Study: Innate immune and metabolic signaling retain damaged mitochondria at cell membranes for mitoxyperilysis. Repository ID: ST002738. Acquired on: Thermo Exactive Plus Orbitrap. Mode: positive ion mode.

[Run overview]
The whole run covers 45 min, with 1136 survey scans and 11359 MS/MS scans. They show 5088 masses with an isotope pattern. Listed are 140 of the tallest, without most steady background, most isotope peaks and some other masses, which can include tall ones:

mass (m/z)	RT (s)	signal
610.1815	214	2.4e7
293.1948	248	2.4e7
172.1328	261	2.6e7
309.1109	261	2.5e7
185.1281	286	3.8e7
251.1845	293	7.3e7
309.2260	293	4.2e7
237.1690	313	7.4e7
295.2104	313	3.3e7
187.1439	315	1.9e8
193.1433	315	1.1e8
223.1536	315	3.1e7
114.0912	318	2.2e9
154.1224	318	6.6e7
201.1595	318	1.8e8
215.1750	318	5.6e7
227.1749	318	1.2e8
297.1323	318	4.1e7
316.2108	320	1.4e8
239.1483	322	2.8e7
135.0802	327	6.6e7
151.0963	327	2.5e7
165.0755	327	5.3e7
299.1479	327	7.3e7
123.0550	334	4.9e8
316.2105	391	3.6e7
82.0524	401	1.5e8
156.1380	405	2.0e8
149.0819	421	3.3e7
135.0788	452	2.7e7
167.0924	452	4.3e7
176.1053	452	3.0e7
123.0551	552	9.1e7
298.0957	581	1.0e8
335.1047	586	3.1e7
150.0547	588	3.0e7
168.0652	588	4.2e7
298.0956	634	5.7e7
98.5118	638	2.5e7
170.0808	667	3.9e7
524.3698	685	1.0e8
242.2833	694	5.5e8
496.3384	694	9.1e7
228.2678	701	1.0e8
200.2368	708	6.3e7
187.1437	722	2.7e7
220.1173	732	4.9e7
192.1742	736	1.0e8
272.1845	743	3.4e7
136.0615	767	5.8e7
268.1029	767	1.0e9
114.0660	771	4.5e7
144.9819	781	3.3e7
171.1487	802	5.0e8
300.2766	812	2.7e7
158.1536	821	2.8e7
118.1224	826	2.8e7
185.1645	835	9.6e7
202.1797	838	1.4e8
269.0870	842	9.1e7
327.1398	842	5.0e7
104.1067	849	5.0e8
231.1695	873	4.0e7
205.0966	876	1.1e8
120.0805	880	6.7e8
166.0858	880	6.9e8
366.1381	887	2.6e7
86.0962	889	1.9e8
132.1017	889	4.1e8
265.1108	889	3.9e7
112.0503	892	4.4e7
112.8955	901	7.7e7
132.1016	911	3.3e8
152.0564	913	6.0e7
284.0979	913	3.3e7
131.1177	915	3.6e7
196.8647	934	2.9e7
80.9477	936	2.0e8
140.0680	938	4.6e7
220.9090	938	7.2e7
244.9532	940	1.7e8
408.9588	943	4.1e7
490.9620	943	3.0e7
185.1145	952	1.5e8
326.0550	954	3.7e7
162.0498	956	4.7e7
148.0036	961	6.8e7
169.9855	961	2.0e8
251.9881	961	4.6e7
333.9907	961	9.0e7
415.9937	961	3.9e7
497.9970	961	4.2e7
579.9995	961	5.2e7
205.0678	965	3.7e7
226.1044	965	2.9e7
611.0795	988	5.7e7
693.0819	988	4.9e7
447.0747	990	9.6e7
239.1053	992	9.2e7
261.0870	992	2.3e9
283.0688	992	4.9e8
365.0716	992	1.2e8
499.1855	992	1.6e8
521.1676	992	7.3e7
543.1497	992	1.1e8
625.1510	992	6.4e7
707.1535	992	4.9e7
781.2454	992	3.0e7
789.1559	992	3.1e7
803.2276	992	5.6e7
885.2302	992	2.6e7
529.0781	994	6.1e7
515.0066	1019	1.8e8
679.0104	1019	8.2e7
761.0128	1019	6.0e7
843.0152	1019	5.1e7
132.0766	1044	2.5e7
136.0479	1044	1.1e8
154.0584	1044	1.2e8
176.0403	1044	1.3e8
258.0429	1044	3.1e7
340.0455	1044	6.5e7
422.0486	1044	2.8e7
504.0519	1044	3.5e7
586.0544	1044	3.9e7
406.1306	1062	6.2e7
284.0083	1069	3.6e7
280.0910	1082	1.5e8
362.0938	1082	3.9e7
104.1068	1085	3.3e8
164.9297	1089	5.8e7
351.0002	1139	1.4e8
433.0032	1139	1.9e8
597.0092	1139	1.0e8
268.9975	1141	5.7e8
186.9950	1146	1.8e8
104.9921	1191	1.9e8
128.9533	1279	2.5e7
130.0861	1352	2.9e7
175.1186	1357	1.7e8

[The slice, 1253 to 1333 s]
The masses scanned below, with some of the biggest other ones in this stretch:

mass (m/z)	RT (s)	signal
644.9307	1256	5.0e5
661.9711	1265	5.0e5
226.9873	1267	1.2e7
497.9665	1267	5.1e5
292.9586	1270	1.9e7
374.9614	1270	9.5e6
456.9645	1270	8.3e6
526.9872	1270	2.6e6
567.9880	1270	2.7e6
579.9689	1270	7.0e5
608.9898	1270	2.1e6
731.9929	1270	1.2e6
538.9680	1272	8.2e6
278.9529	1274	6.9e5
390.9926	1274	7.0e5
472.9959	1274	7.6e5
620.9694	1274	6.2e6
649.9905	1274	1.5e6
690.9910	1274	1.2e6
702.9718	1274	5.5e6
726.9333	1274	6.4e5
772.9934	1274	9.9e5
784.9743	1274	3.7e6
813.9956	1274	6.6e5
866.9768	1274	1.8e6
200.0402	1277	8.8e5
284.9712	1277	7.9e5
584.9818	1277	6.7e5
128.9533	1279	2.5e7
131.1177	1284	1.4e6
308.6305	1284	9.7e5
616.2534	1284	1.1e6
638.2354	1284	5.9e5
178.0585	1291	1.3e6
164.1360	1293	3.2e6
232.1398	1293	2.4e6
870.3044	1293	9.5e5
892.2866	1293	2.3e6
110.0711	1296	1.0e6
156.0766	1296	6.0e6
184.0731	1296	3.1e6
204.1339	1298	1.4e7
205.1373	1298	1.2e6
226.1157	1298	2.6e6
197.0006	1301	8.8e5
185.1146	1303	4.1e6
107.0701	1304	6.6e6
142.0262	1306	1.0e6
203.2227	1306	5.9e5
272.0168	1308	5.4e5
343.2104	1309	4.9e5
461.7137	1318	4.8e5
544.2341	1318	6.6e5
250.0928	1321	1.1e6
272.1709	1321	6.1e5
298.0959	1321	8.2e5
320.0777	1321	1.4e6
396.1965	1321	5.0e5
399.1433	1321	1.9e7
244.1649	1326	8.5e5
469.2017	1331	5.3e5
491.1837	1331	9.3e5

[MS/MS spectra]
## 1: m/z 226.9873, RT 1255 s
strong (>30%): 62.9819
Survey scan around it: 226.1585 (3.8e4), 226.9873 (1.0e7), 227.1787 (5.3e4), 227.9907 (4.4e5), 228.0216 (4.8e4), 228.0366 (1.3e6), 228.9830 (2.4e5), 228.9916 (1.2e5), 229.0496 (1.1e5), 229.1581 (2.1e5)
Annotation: Likely salt cluster ion: C4H7O5Na4+. Estimated probability 0.97.

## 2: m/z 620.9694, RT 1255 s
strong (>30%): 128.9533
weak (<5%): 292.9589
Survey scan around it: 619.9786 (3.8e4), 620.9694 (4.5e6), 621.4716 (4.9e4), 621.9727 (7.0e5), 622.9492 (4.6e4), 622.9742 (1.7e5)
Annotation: Reads as inorganic or metal-containing ion. Estimated probability 0.80.

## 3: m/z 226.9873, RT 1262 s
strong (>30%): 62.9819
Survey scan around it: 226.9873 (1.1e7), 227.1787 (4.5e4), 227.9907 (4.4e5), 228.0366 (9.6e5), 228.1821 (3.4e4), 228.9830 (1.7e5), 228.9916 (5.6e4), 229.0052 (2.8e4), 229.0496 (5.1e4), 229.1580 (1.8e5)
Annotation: Likely salt cluster ion: C4H7O5Na4+. Estimated probability 0.97.

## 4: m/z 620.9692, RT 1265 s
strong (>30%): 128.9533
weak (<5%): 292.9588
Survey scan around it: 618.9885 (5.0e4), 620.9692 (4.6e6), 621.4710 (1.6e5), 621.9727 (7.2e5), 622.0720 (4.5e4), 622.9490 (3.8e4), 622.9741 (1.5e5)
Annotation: Reads as inorganic or metal-containing ion. Estimated probability 0.80.

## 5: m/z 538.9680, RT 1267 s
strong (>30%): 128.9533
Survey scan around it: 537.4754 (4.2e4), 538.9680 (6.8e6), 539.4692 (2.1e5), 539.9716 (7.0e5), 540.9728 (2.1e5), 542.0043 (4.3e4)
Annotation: Reads as inorganic or metal-containing ion. This scan alone may not settle the call. Estimated probability 0.77.

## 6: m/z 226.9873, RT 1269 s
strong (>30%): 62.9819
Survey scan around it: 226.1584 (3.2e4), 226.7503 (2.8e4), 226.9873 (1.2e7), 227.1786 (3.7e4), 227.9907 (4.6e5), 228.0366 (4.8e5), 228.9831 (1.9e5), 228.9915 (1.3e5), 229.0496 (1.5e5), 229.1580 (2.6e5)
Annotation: Likely salt cluster ion: C4H7O5Na4+. Estimated probability 0.97.

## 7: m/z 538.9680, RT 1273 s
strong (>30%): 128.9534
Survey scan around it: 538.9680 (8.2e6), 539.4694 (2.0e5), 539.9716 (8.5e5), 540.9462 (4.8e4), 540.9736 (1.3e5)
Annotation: Reads as inorganic or metal-containing ion. Estimated probability 0.80.

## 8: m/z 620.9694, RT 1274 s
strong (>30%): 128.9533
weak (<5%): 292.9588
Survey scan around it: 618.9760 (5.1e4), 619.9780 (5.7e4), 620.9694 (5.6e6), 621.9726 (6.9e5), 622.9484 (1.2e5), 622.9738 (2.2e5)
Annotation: Reads as inorganic or metal-containing ion. Estimated probability 0.80.

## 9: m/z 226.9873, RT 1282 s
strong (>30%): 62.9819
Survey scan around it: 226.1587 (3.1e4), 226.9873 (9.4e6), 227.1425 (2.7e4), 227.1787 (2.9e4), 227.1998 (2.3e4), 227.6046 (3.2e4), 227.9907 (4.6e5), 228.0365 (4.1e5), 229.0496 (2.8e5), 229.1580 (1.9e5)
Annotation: Likely salt cluster ion: C4H7O5Na4+. Estimated probability 0.97.

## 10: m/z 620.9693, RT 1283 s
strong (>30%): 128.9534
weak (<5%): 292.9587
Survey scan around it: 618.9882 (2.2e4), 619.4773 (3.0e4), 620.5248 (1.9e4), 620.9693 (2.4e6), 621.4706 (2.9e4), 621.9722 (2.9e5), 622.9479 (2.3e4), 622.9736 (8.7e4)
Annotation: Reads as inorganic or metal-containing ion. Estimated probability 0.80.

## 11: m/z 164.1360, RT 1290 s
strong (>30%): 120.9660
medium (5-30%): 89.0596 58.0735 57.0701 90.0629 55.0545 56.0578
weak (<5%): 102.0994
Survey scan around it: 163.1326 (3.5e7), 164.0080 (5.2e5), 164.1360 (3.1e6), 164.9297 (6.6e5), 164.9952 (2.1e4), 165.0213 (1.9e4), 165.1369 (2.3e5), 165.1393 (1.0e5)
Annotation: No formula scored well. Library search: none.

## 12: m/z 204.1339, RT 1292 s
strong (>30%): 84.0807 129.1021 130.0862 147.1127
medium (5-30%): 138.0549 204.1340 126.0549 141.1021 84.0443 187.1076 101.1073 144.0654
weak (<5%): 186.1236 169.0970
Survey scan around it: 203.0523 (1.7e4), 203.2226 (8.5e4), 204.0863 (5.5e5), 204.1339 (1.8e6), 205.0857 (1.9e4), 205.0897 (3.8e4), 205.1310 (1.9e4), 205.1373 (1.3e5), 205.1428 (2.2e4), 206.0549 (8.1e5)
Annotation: [M+H]+ of C8H17N3O3; a weak lead is GK dipeptide, NCCCCC(NC(=O)CN)C(=O)O or something close to it. Estimated probability 0.50. Class: Carboxylic acids and derivatives.
Peak formulas, by exact mass: 84.0443 = C4H6NO+ | 84.0807 = C5H10N+ | 101.1073 = C5H13N2+ | 126.0549 = C6H8NO2+ | 129.1021 = C6H13N2O+ (loss of C2H5NO2) | 130.0862 = C6H12NO2+ (loss of C2H6N2O) | 141.1021 = C7H13N2O+ (loss of CH5NO2) | 144.0654 = C6H10NO3+ (loss of C2H8N2) | 147.1127 = C6H15N2O2+ (loss of C2H3NO) | 169.0970 = C8H13N2O2+ (loss of H2O + NH3) | 186.1236 = C8H16N3O2+ (loss of H2O) | 187.1076 = C8H15N2O3+ (loss of NH3) | 204.1340 = C8H18N3O3+ (precursor)

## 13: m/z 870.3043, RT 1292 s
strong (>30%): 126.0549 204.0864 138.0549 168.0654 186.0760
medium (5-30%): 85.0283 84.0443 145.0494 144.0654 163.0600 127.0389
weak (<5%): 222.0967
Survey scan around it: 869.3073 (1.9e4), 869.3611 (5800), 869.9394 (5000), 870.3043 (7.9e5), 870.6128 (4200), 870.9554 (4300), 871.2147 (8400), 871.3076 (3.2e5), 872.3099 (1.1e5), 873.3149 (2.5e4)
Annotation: [M+H]+ of C32H55NO26; a weak lead is CC(=O)NC1C(OC2C(CO)OC(OC3C(O)C(O)OC(CO)C3OC3OC(CO)C(O)C(O)C3O)C(O)C2OC2OC(CO)C(O)C(O)C2O)OC(CO)C(O)C1O or something close to it. Estimated probability 0.52. Class: Organooxygen compounds.
Peak formulas, by exact mass: 84.0443 = C4H6NO+ | 85.0283 = C4H5O2+ | 126.0549 = C6H8NO2+ | 127.0389 = C6H7O3+ | 138.0549 = C7H8NO2+ | 144.0654 = C6H10NO3+ | 145.0494 = C6H9O4+ | 163.0600 = C6H11O5+ | 168.0654 = C8H10NO3+ | 186.0760 = C8H12NO4+ | 204.0864 = C8H14NO5+

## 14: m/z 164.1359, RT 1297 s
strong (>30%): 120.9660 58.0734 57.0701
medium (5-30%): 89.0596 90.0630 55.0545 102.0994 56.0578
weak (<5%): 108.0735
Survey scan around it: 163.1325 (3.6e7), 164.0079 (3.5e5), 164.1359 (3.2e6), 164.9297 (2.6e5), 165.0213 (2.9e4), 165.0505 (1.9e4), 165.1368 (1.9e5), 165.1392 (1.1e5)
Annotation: No formula scored well. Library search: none.

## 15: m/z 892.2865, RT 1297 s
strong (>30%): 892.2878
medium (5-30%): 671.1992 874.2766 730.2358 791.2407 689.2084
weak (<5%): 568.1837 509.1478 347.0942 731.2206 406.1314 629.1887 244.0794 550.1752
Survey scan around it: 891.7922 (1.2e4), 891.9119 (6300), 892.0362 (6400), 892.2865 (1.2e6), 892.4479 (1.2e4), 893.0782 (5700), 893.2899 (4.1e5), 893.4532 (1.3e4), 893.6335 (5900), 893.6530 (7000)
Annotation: Appears at about the same time as scan 13, and the two masses fit one molecule, C32H55NO26, as [M+H]+ there and [M+Na]+ here. That would make the ion C32H55NNaO26+.
Peak formulas, by exact mass: 244.0794 = C8H15NNaO6+ | 347.0942 = C12H20NaO10+ | 406.1314 = C14H25NNaO11+ | 568.1837 = C20H35NNaO16+ | 629.1887 = C22H38NaO19+ | 671.1992 = C24H40NaO20+ | 689.2084 = C24H42NaO21+ | 730.2358 = C26H45NNaO21+ | 791.2407 = C28H48NaO24+ | 874.2766 = C32H53NNaO25+ (loss of H2O) | 892.2878 = C32H55NNaO26+ (precursor)
Ranked candidates for C32H55NO26 [M+Na]+: Man4GlcNAc-IV, CC(=O)NC1C(O)OC(CO)C(OC2OC(COC3OC(CO)C(O)C(O)C3O)C(O)C(OC3OC(CO)C(O)C(O)C3OC3OC(CO)C(O)C(O)C3O)C2O)C1O: 0.18 | CC(=O)NC1C(O)OC(CO)C(OC2OC(COC3OC(CO)C(O)C(O)C3OC3OC(CO)C(O)C(O)C3OC3OC(CO)C(O)C(O)C3O)C(O)C(O)C2O)C1O: 0.12 | Man4GlcNAc-II, CC(=O)NC1C(O)OC(CO)C(OC2OC(COC3OC(COC4OC(CO)C(O)C(O)C4O)C(O)C(O)C3O)C(O)C(OC3OC(CO)C(O)C(O)C3O)C2O)C1O: 0.10 | CC(=O)NC1C(O)OC(COC2OC(CO)C(OC3OC(CO)C(O)C(O)C3O)C(O)C2O)C(OC2OC(CO)C(O)C(O)C2OC2OC(CO)C(O)C(O)C2O)C1O: 0.07 | other: 0.53

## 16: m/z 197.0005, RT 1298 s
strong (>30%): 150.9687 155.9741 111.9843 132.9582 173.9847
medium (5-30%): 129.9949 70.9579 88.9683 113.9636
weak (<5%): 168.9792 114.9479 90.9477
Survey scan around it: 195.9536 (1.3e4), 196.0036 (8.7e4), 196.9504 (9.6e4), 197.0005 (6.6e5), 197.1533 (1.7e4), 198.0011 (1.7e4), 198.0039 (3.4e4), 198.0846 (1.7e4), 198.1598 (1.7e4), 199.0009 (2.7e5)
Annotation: Reads as inorganic or metal-containing ion. Estimated probability 0.80.

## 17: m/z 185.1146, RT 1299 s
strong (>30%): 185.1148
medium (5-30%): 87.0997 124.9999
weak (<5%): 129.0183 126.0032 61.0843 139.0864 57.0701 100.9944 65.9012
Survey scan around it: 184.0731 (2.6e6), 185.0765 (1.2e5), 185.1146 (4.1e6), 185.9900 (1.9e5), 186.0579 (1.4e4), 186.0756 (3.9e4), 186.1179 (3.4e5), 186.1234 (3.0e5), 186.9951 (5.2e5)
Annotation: Fragments with one fitting formula: 139.0864 C7H11N2O+, 57.0701 C4H9+. No formula scored well. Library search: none.

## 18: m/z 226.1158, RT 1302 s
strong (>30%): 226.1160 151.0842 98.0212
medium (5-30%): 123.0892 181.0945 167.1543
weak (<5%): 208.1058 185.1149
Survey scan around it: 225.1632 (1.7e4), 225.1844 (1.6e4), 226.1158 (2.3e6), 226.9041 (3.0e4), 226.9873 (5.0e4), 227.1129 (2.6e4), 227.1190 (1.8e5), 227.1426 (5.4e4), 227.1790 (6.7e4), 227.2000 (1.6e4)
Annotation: Comes out with scan 12, and together they fit one molecule, C8H17N3O3, as [M+H]+ there and [M+Na]+ here. So this ion is probably C8H17N3NaO3+.
Peak formulas, by exact mass: 98.0212 = C2H5NNaO2+ | 123.0892 = C5H12N2Na+ | 151.0842 = C6H12N2NaO+ (loss of C2H5NO2) | 181.0945 = C7H14N2NaO2+ (loss of CH3NO) | 208.1058 = C8H15N3NaO2+ (loss of H2O) | 226.1160 = C8H17N3NaO3+ (precursor)
Ranked candidates for C8H17N3O3 [M+Na]+: lysylglycine, NCCCCC(N)C(=O)NCC(=O)O: 0.36 | GK dipeptide, NCCCCC(NC(=O)CN)C(=O)O: 0.09 | other: 0.55

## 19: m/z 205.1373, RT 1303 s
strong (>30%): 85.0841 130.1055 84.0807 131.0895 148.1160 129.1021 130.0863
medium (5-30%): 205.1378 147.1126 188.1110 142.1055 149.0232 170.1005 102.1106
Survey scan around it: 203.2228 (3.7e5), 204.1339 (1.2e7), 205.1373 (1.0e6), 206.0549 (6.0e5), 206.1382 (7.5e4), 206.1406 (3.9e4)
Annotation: The ion is C8H18N3O3+. What was isolated is the M+1 isotope of that ion.

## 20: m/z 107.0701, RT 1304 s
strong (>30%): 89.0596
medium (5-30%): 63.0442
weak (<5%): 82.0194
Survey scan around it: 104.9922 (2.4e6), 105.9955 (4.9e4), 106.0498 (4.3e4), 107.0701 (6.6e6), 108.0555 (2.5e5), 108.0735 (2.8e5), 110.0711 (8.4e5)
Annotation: C4H11O3+; most likely C4H10O3 as [M+H]+. No structure assigned. Estimated probability 0.72.
Peak formulas, by exact mass: 63.0442 = C2H7O2+ (loss of C2H4O) | 89.0596 = C4H9O2+ (loss of H2O)
Ranked candidates for C4H10O3 [M+H]+: Diethylene glycol, OCCOCCO: 0.39 | 1,2,4-Butanetriol, OCCC(O)CO: 0.13 | 3-methoxypropane-1,2-diol, COCC(O)CO: 0.08 | other: 0.40

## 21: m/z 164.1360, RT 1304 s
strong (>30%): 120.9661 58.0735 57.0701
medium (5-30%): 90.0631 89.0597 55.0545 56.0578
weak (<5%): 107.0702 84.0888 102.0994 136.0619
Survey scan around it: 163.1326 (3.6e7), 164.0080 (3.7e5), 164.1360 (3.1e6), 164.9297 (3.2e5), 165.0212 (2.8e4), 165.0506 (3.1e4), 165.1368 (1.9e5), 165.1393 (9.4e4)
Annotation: No formula scored well. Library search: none.

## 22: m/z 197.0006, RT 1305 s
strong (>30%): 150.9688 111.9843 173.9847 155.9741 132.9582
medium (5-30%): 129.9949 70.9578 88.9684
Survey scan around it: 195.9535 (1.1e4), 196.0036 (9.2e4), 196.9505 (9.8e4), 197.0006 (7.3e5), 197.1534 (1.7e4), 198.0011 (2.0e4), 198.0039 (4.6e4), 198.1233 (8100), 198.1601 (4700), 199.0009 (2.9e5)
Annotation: Reads as inorganic or metal-containing ion. Estimated probability 0.80.

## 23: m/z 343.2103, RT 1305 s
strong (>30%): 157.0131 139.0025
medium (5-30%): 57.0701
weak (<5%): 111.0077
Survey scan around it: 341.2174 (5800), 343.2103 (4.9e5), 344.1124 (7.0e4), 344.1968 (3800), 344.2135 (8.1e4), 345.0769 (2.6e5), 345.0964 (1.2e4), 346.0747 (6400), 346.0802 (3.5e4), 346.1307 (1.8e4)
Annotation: [M+H]+ of C18H30O6; a weak lead is tributyl (Z)-prop-1-ene-1,2,3-tricarboxylate, CCCCOC(=O)C=C(CC(=O)OCCCC)C(=O)OCCCC or something close to it. Estimated probability 0.53. Class: Carboxylic acids and derivatives.
Peak formulas, by exact mass: 57.0701 = C4H9+ | 111.0077 = C5H3O3+ | 157.0131 = C6H5O5+

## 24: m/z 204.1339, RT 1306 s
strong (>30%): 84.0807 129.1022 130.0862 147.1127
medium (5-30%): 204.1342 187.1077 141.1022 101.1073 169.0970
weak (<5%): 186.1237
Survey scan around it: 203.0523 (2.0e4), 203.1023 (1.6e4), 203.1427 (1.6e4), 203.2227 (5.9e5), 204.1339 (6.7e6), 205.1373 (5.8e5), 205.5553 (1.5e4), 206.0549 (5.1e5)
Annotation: [M+H]+ of C8H17N3O3; a weak lead is GK dipeptide, NCCCCC(NC(=O)CN)C(=O)O or something close to it. Estimated probability 0.51. Class: Carboxylic acids and derivatives.
Peak formulas, by exact mass: 84.0807 = C5H10N+ | 101.1073 = C5H13N2+ | 129.1022 = C6H13N2O+ (loss of C2H5NO2) | 130.0862 = C6H12NO2+ (loss of C2H6N2O) | 141.1022 = C7H13N2O+ (loss of CH5NO2) | 147.1127 = C6H15N2O2+ (loss of C2H3NO) | 169.0970 = C8H13N2O2+ (loss of H2O + NH3) | 186.1237 = C8H16N3O2+ (loss of H2O) | 187.1077 = C8H15N2O3+ (loss of NH3) | 204.1342 = C8H18N3O3+ (precursor)

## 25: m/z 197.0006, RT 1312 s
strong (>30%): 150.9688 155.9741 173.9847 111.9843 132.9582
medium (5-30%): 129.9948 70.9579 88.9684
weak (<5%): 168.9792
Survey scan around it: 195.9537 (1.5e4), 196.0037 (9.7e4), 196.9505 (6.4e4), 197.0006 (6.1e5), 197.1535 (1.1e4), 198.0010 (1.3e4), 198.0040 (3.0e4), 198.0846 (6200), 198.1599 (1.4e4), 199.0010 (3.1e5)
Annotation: Reads as inorganic or metal-containing ion. Estimated probability 0.80.

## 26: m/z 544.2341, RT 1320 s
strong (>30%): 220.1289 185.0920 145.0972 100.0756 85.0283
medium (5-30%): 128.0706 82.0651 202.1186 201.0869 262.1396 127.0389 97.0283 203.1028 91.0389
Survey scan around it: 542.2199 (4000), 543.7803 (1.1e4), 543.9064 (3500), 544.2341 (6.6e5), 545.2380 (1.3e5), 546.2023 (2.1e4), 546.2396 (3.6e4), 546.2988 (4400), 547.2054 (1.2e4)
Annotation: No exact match. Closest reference: Glucosylgalactosyl hydroxylysine, NCC(CCC(N)C(=O)O)OC1OC(CO)C(O)C(O)C1OC1OC(CO)C(O)C(O)C1O ([M+H]+ 487.2134), shifted by +57.0215 (+C2H3NO). 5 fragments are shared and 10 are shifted. Ion C20H38N3O14+, neutral C20H37N3O14. Treat the relationship as a lead only.
Peak formulas, by exact mass: 100.0756 = C5H10NO+ | 127.0389 = C6H7O3+ | 128.0706 = C6H10NO2+ | 145.0972 = C6H13N2O2+ | 185.0920 = C8H13N2O3+ | 201.0869 = C8H13N2O4+ | 202.1186 = C8H16N3O3+ | 203.1028 = C8H15N2O4+ | 220.1289 = C8H18N3O4+ | 262.1396 = C10H20N3O5+

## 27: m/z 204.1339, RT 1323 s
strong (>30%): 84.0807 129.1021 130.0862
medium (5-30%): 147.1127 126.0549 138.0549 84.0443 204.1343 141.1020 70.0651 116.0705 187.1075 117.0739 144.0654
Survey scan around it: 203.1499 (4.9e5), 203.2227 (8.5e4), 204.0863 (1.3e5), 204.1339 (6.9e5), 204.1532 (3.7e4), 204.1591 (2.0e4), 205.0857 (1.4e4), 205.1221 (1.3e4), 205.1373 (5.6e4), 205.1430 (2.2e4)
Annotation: [M+H]+ of C8H17N3O3; probably GK dipeptide, NCCCCC(NC(=O)CN)C(=O)O or a near isomer. Estimated probability 0.70. Class: Carboxylic acids and derivatives.
Peak formulas, by exact mass: 70.0651 = C4H8N+ | 84.0443 = C4H6NO+ | 84.0807 = C5H10N+ | 116.0705 = C5H10NO2+ (loss of C3H8N2O) | 126.0549 = C6H8NO2+ | 129.1021 = C6H13N2O+ (loss of C2H5NO2) | 130.0862 = C6H12NO2+ (loss of C2H6N2O) | 141.1020 = C7H13N2O+ (loss of CH5NO2) | 144.0654 = C6H10NO3+ (loss of C2H8N2) | 147.1127 = C6H15N2O2+ (loss of C2H3NO) | 187.1075 = C8H15N2O3+ (loss of NH3) | 204.1343 = C8H18N3O3+ (precursor)

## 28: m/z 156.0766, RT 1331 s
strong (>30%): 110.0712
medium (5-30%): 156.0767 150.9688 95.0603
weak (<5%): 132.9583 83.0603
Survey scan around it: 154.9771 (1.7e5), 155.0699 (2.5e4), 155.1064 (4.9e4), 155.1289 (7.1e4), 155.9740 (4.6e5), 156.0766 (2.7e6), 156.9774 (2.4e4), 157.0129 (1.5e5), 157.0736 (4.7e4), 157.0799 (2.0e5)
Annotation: [M+H]+ of C6H9N3O2; best candidate, uncertain: histidine, NC(Cc1c[nH]cn1)C(=O)O. Estimated probability 0.67. Class: Carboxylic acids and derivatives.
Peak formulas, by exact mass: 95.0603 = C5H7N2+ (loss of CH3NO2) | 110.0712 = C5H8N3+ (loss of CH2O2) | 156.0767 = C6H10N3O2+ (precursor)
Ranked candidates for C6H9N3O2 [M+H]+: histidine, NC(Cc1c[nH]cn1)C(=O)O: 0.67 | other: 0.33

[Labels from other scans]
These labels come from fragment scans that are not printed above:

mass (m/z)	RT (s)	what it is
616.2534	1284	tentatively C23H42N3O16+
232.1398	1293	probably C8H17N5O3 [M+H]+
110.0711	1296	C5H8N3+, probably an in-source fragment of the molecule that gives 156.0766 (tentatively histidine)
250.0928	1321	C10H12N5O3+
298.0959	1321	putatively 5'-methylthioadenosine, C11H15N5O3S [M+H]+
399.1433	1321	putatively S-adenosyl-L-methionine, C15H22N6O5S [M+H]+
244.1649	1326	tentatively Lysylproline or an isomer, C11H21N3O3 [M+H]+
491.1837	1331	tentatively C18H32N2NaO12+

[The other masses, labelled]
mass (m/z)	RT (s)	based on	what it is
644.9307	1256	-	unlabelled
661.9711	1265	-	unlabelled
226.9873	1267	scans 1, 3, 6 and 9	probably a salt cluster ion
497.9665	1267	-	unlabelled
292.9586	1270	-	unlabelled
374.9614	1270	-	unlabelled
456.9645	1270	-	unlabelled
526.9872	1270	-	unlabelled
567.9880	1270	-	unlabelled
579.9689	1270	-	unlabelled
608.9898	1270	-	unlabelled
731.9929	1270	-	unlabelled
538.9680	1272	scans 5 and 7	probably an inorganic or metal-containing ion
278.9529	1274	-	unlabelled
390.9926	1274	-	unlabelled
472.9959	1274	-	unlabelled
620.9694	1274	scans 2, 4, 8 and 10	probably an inorganic or metal-containing ion
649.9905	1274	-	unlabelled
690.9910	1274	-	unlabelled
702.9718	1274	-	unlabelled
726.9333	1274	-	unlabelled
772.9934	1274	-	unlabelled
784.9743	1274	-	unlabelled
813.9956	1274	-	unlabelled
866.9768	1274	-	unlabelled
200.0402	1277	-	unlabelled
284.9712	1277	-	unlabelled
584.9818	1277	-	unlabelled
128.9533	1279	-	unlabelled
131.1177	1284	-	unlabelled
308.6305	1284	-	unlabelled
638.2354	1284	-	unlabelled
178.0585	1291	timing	probably [M+Na]+ of the molecule that gives 156.0766 (tentatively histidine)
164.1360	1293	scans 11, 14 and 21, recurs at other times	unlabelled (perhaps background, or a peak's tail)
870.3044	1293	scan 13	tentatively CC(=O)NC1C(OC2C(CO)OC(OC3C(O)C(O)OC(CO)C3OC3OC(CO)C(O)C(O)C3O)C(O)C2OC2OC(CO)C(O)C(O)C2O)OC(CO)C(O)C1O or an isomer, C32H55NO26 [M+H]+
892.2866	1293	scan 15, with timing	probably [M+Na]+ of the molecule that gives 870.3044 (C32H55NO26)
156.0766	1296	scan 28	tentatively histidine, C6H9N3O2 [M+H]+
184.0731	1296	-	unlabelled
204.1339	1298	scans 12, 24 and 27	likely GK dipeptide or an isomer, C8H17N3O3 [M+H]+
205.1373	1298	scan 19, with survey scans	probably an isotope peak of 204.1339
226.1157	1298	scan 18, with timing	probably [M+Na]+ of the molecule that gives 204.1339 (likely GK dipeptide or an isomer)
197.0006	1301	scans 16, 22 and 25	probably an inorganic or metal-containing ion
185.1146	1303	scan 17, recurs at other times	unlabelled (perhaps background, or a peak's tail)
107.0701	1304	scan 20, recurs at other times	probably C4H10O3 [M+H]+ (perhaps background, or a peak's tail)
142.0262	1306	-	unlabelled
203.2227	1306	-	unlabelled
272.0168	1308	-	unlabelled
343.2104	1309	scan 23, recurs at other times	tentatively tributyl (Z)-prop-1-ene-1,2,3-tricarboxylate or an isomer, C18H30O6 [M+H]+, usually a lab contaminant (perhaps background, or a peak's tail)
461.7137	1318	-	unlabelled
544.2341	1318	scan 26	probably C20H37N3O14 [M+H]+
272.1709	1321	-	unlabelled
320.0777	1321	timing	probably [M+Na]+ of the molecule that gives 298.0959 (putatively 5'-methylthioadenosine)
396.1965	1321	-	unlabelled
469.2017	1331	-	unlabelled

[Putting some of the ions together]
- At 1293 s, 2 masses probably come from one molecule, tentatively CC(=O)NC1C(OC2C(CO)OC(OC3C(O)C(O)OC(CO)C3OC3OC(CO)C(O)C(O)C3O)C(O)C2OC2OC(CO)C(O)C(O)C2O)OC(CO)C(O)C1O or an isomer (C32H55NO26): 870.3044 [M+H]+ and 892.2866 [M+Na]+.
- At 1296 s, 3 masses probably come from one molecule, tentatively histidine (C6H9N3O2): 156.0766 [M+H]+, 178.0585 [M+Na]+ and 110.0711 fragment.
- At 1298 s, 2 masses probably come from one molecule, likely GK dipeptide or an isomer (C8H17N3O3): 204.1339 [M+H]+ and 226.1157 [M+Na]+.
- At 1321 s, 2 masses probably come from one molecule, putatively 5'-methylthioadenosine (C11H15N5O3S): 298.0959 [M+H]+ and 320.0777 [M+Na]+.